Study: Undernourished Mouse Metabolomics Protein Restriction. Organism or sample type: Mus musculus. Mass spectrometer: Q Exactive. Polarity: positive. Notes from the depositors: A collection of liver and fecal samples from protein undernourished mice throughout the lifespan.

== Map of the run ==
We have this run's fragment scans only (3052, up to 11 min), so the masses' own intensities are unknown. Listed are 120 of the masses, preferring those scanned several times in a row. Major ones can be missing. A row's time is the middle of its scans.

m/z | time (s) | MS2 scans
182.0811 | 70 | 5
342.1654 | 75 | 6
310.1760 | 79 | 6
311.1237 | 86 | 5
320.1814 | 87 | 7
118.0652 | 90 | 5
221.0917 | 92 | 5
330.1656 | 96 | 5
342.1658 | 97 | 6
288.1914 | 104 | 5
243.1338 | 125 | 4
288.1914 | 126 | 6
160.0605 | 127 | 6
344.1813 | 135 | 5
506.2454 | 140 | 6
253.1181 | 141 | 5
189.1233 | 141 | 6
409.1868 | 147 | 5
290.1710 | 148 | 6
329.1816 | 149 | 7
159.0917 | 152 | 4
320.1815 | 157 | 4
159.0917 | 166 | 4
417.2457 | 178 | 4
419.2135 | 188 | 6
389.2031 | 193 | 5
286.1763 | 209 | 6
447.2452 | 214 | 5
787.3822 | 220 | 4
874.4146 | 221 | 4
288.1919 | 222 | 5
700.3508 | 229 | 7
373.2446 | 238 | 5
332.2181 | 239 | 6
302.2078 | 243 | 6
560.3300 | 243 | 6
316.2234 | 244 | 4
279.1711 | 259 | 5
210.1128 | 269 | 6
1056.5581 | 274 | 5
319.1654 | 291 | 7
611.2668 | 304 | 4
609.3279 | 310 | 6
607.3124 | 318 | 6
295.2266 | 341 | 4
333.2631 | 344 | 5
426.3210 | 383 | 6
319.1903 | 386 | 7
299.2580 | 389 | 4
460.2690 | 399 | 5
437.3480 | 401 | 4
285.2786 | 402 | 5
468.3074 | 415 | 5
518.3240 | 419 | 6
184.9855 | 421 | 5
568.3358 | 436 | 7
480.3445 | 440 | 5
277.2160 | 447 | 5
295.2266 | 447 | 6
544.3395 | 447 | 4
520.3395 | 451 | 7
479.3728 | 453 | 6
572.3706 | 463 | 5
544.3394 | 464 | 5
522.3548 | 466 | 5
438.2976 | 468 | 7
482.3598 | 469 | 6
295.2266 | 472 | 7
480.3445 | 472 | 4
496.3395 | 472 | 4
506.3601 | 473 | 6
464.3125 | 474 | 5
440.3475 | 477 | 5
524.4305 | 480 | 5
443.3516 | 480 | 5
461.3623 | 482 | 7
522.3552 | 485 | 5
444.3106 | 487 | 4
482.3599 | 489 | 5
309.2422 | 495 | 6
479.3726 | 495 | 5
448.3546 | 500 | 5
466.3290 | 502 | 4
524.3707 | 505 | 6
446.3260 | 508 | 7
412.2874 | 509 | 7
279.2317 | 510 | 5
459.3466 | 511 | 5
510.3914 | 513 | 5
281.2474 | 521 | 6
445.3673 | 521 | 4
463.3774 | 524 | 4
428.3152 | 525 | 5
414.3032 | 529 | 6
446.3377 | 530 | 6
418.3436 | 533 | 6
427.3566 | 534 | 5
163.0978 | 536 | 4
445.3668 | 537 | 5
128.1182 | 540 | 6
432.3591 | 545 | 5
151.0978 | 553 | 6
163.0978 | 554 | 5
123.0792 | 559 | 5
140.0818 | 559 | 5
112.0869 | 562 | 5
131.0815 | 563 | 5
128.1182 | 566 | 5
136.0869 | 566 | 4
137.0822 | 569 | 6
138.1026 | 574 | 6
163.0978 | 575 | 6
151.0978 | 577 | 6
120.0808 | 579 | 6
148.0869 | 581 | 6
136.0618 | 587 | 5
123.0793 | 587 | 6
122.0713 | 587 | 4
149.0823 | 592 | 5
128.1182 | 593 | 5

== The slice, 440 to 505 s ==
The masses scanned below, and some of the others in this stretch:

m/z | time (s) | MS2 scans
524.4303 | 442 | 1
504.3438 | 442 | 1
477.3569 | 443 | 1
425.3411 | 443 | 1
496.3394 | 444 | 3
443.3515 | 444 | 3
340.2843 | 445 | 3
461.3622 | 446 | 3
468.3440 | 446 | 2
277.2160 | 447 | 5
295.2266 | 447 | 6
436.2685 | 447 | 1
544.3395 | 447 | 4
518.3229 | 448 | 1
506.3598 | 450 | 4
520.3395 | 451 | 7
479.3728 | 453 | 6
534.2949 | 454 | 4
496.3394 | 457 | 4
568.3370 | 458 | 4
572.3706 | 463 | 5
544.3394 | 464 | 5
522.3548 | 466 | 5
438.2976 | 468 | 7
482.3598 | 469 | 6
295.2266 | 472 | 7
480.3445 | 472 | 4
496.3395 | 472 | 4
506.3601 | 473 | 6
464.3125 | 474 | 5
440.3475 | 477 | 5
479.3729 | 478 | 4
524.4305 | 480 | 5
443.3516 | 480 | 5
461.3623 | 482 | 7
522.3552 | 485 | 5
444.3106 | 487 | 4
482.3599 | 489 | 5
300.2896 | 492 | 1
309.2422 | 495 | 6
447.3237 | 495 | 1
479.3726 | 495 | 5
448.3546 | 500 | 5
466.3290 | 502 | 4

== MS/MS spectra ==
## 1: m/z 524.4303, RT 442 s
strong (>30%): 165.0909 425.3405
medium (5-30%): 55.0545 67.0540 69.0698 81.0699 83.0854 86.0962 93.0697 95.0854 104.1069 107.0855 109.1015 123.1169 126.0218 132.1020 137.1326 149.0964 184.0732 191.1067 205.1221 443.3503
Composition C31H58NO5+; not identified further. Confidence 0.96.
Peaks:
443.3503 C29H47O3+
425.3405 C29H45O2+
205.1221 C13H17O2+
191.1067 C12H15O2+
165.0909 C10H13O2+
149.0964 C10H13O+
137.1326 C10H17+
123.1169 C9H15+
109.1015 C8H13+
107.0855 C8H11+
95.0854 C7H11+
93.0697 C7H9+
83.0854 C6H11+
81.0699 C6H9+
69.0698 C5H9+
67.0540 C5H7+
55.0545 C4H7+

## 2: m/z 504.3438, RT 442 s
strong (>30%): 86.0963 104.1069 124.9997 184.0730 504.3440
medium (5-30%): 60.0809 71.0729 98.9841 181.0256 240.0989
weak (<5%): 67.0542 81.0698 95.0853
Ion C26H51NO6P+, likely [M+H]+ of C26H50NO6P; structure open. Confidence 0.93. Class: Glycerophospholipids.
Peaks:
504.3440 C26H51NO6P+ (precursor)
240.0989 C8H19NO5P+
184.0730 C5H15NO4P+
181.0256 C5H10O5P+
124.9997 C2H6O4P+
104.1069 C5H14NO+
98.9841 H4O4P+
86.0963 C5H12N+
81.0698 C6H9+
67.0542 C5H7+
60.0809 C3H10N+

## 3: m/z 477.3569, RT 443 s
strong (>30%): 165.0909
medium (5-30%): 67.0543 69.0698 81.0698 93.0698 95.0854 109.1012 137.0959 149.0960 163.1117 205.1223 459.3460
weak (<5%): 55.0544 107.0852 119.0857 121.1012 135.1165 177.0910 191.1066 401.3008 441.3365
Composition C29H49O5+; not identified further. Confidence 1.00. Class: Prenol lipids.
Peaks:
459.3460 C29H47O4+ loss of H2O
205.1223 C13H17O2+
191.1066 C12H15O2+
177.0910 C11H13O2+
165.0909 C10H13O2+
163.1117 C11H15O+
149.0960 C10H13O+
137.0959 C9H13O+
109.1012 C8H13+
107.0852 C8H11+
95.0854 C7H11+
93.0698 C7H9+
81.0698 C6H9+
69.0698 C5H9+
67.0543 C5H7+
55.0544 C4H7+

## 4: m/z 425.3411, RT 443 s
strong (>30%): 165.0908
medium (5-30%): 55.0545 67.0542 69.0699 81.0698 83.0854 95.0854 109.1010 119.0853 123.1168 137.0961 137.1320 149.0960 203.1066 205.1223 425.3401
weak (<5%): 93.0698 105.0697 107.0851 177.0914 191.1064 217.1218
Composition C29H45O2+; not identified further. Confidence 1.00. Class: Prenol lipids.
Peaks:
425.3401 C29H45O2+ (precursor)
205.1223 C13H17O2+
203.1066 C13H15O2+
165.0908 C10H13O2+
149.0960 C10H13O+
137.1320 C10H17+
137.0961 C9H13O+
123.1168 C9H15+
119.0853 C9H11+
109.1010 C8H13+
107.0851 C8H11+
95.0854 C7H11+
93.0698 C7H9+
83.0854 C6H11+
81.0698 C6H9+
69.0699 C5H9+
67.0542 C5H7+
55.0545 C4H7+

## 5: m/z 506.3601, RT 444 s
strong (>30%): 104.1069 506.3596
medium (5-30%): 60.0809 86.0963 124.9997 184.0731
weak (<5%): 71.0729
Ion C26H53NO6P+, likely [M+H]+ of C26H52NO6P; structure open. Confidence 0.94. Class: Glycerophospholipids.
Peaks:
506.3596 C26H53NO6P+ (precursor)
184.0731 C5H15NO4P+
124.9997 C2H6O4P+
104.1069 C5H14NO+
86.0963 C5H12N+
60.0809 C3H10N+

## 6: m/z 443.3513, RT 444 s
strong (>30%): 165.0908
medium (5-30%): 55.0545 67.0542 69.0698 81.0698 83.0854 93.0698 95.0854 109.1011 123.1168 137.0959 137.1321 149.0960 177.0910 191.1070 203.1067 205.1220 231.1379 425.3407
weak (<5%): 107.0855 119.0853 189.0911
Composition C29H47O3+; not identified further. Confidence 1.00. Class: Prenol lipids.
Peaks:
425.3407 C29H45O2+ loss of H2O
231.1379 C15H19O2+
205.1220 C13H17O2+
203.1067 C13H15O2+
191.1070 C12H15O2+
189.0911 C12H13O2+
177.0910 C11H13O2+
165.0908 C10H13O2+
149.0960 C10H13O+
137.1321 C10H17+
137.0959 C9H13O+
123.1168 C9H15+
119.0853 C9H11+
109.1011 C8H13+
107.0855 C8H11+
95.0854 C7H11+
93.0698 C7H9+
83.0854 C6H11+
81.0698 C6H9+
69.0698 C5H9+
67.0542 C5H7+
55.0545 C4H7+

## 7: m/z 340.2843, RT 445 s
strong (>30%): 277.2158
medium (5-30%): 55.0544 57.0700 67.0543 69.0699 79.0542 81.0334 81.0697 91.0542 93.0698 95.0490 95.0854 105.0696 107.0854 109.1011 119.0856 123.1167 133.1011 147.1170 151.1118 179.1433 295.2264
Composition C20H38NO3+; not identified further. Confidence 1.00.
Peaks:
295.2264 C18H31O3+ loss of C2H7N
277.2158 C18H29O2+
179.1433 C12H19O+ loss of C8H19NO2
151.1118 C10H15O+ loss of C10H23NO2
147.1170 C11H15+
133.1011 C10H13+
123.1167 C9H15+
119.0856 C9H11+
109.1011 C8H13+
107.0854 C8H11+
105.0696 C8H9+
95.0854 C7H11+
95.0490 C6H7O+
93.0698 C7H9+
91.0542 C7H7+
81.0697 C6H9+
81.0334 C5H5O+
79.0542 C6H7+
69.0699 C5H9+
67.0543 C5H7+
57.0700 C4H9+
55.0544 C4H7+

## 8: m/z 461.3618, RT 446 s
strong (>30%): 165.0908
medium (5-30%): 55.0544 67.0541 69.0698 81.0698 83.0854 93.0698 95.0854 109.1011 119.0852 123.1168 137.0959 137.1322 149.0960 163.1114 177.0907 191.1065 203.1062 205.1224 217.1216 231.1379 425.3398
Composition C29H49O4+; not identified further. Confidence 1.00. Class: Prenol lipids.
Peaks:
425.3398 C29H45O2+ loss of 2 H2O
231.1379 C15H19O2+
217.1216 C14H17O2+
205.1224 C13H17O2+
203.1062 C13H15O2+
191.1065 C12H15O2+
177.0907 C11H13O2+
165.0908 C10H13O2+
163.1114 C11H15O+
149.0960 C10H13O+
137.1322 C10H17+
137.0959 C9H13O+
123.1168 C9H15+
119.0852 C9H11+
109.1011 C8H13+
95.0854 C7H11+
93.0698 C7H9+
83.0854 C6H11+
81.0698 C6H9+
69.0698 C5H9+
67.0541 C5H7+
55.0544 C4H7+

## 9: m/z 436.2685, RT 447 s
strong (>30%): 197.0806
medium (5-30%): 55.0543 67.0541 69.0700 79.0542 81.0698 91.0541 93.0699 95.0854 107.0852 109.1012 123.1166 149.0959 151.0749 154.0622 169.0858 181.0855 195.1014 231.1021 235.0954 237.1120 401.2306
Ion C24H38NO6+, likely [M+NH4]+ of C24H34O6; structure open. Confidence 0.98. Class: Prenol lipids.
Peaks:
401.2306 C24H33O5+ loss of H2O + NH3
237.1120 C13H17O4+ loss of C11H21NO2
235.0954 C13H15O4+
231.1021 C14H15O3+
197.0806 C10H13O4+
195.1014 C11H15O3+
181.0855 C10H13O3+
169.0858 C9H13O3+
154.0622 C8H10O3+•
151.0749 C9H11O2+
149.0959 C10H13O+
123.1166 C9H15+
109.1012 C8H13+
107.0852 C8H11+
95.0854 C7H11+
93.0699 C7H9+
91.0541 C7H7+
81.0698 C6H9+
79.0542 C6H7+
69.0700 C5H9+
67.0541 C5H7+
55.0543 C4H7+

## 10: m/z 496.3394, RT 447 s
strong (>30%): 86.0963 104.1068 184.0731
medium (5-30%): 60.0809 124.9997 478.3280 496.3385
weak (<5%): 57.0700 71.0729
Level 3: LPC 16:0 | C24H50NO7P | [M+H]+.
Peaks:
496.3385 C24H51NO7P+ (precursor)
478.3280 C24H49NO6P+ loss of H2O
184.0731 C5H15NO4P+
124.9997 C2H6O4P+
104.1068 C5H14NO+
86.0963 C5H12N+
60.0809 C3H10N+

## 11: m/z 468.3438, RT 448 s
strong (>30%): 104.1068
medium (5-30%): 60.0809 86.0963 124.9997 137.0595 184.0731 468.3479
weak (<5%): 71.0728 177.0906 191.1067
Composition C23H51NO6P+; not identified further. Confidence 1.00. Class: Glycerophospholipids. May be an in-source fragment.
Peaks:
468.3479 C23H51NO6P+ (precursor)
184.0731 C5H15NO4P+
177.0906 C11H13O2+
137.0595 C8H9O2+
124.9997 C2H6O4P+
104.1068 C5H14NO+
86.0963 C5H12N+
60.0809 C3H10N+

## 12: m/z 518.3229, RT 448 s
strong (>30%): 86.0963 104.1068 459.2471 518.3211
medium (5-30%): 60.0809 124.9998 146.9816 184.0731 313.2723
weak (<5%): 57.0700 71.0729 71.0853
Elutes with scan 10, and the two masses fit one molecule, C24H50NO7P, as [M+H]+ there and [M+Na]+ here. [M+Na]+ of LPC 16:0, C24H50NO7P; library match, given at the level the spectrum supports. Compound class: lysophosphatidylcholine.
Peaks:
518.3211 C24H50NNaO7P+ (precursor)
459.2471 C21H41NaO7P+ loss of C3H9N
313.2723 C19H37O3+
146.9816 C2H5NaO4P+
104.1068 C5H14NO+
86.0963 C5H12N+
71.0853 C5H11+
60.0809 C3H10N+
57.0700 C4H9+

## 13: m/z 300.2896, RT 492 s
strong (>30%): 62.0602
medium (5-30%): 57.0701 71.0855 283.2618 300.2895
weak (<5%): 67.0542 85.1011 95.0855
Palmitoylethanolamide, C18H37NO2, [M+H]+, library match (level 2). SMILES CCCCCCCCCCCCCCCC(=O)NCCO Branching and double-bond position are not determined by this spectrum. Compound class: Organic acids and derivatives > Carboximidic acids and derivatives.
Peaks:
300.2895 C18H38NO2+ (precursor)
283.2618 C18H35O2+ loss of NH3
95.0855 C7H11+
85.1011 C6H13+
71.0855 C5H11+
67.0542 C5H7+
62.0602 C2H8NO+
57.0701 C4H9+

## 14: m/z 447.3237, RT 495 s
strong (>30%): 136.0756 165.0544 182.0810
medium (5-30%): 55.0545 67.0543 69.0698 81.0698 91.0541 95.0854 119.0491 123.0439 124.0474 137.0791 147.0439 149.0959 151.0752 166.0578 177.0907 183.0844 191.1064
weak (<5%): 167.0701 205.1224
Best ion formula, uncertain: C29H44NaO2+. Another ion of the same compound would help confirm this. Much of the strong signal is not assigned to this ion.

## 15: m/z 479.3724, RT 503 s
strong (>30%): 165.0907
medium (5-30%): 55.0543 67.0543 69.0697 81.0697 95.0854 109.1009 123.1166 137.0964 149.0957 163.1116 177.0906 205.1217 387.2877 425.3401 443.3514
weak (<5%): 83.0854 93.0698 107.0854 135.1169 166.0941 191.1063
Tentatively Cc1c(C)c2c(c(C)c1O)CCC(C)(CCCC(C)CCCC(C)(O)CCC(O)C(C)(C)O)O2 or a related isomer (C29H50O5, [M+H]+). Confidence 0.51. Class: Prenol lipids.
Peaks:
443.3514 C29H47O3+ loss of 2 H2O
425.3401 C29H45O2+ loss of 3 H2O
205.1217 C13H17O2+
191.1063 C12H15O2+
177.0906 C11H13O2+
165.0907 C10H13O2+
163.1116 C11H15O+
149.0957 C10H13O+
137.0964 C9H13O+
123.1166 C9H15+
109.1009 C8H13+
107.0854 C8H11+
95.0854 C7H11+
93.0698 C7H9+
83.0854 C6H11+
81.0697 C6H9+
69.0697 C5H9+
67.0543 C5H7+
55.0543 C4H7+
Chance of each structure for C29H50O5 [M+H]+:
0.12 Cc1c(C)c2c(c(C)c1O)CCC(C)(CCCC(C)CCCC(C)(O)CCC(O)C(C)(C)O)O2
0.06 CCC(O)C(O)CCC(C)(O)CCCC(C)CCCC1(C)CCc2c(C)c(O)c(C)c(C)c2O1
0.04 Cc1c(C)c2c(c(C)c1O)CCC(C)(CCCC(CO)CCCC(CO)CCCC(C)CO)O2
0.78 not listed

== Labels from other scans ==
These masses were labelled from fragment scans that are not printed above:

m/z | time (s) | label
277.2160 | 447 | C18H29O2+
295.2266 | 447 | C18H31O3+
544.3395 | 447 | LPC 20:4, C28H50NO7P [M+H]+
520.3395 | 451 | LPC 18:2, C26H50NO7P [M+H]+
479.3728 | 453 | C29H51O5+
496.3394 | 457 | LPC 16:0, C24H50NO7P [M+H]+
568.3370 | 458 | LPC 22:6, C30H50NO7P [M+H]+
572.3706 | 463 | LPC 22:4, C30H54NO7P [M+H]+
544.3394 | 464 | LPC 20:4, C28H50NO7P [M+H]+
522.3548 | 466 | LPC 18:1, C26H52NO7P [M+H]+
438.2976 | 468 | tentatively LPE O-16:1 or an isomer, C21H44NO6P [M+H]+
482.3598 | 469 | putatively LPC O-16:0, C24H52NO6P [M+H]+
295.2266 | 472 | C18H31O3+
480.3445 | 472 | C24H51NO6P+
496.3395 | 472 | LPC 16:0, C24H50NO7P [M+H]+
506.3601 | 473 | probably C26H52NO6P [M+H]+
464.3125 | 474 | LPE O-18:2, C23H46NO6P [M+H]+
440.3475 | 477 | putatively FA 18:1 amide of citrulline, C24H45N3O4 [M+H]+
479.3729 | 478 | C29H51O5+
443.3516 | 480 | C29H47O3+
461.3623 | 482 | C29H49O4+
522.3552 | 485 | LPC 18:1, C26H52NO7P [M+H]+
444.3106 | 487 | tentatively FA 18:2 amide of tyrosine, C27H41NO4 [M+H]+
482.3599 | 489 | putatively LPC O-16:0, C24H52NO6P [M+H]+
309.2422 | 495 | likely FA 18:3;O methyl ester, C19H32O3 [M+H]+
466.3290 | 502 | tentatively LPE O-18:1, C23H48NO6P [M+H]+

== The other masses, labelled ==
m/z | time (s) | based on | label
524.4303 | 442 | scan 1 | C31H58NO5+
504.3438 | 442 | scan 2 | probably C26H50NO6P [M+H]+
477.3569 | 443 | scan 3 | C29H49O5+
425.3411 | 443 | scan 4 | C29H45O2+
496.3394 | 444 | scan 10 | LPC 16:0, C24H50NO7P [M+H]+
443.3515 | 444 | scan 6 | C29H47O3+
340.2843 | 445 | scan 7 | C20H38NO3+
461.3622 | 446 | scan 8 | C29H49O4+
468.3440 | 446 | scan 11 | C23H51NO6P+
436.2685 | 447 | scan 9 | probably C24H34O6 [M+NH4]+
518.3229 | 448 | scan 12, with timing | probably [M+Na]+ of the molecule that gives 496.3394 (LPC 16:0)
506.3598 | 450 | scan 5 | probably C26H52NO6P [M+H]+
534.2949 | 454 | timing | probably [M+K]+ of the molecule that gives 496.3394 (LPC 16:0)
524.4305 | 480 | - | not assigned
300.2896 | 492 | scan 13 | putatively Palmitoylethanolamide or an isomer, C18H37NO2 [M+H]+
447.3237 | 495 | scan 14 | tentatively C29H44NaO2+ (the spectrum may be mixed)
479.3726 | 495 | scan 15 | tentatively Cc1c(C)c2c(c(C)c1O)CCC(C)(CCCC(C)CCCC(C)(O)CCC(O)C(C)(C)O)O2 or an isomer, C29H50O5 [M+H]+
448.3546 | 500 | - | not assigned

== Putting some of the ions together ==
- At 444 s, 2 masses probably come from one molecule, LPC 16:0 (C24H50NO7P): 496.3394 [M+H]+ and 518.3229 [M+Na]+.
- At 457 s, 2 masses probably come from one molecule, LPC 16:0 (C24H50NO7P): 496.3394 [M+H]+ and 534.2949 [M+K]+.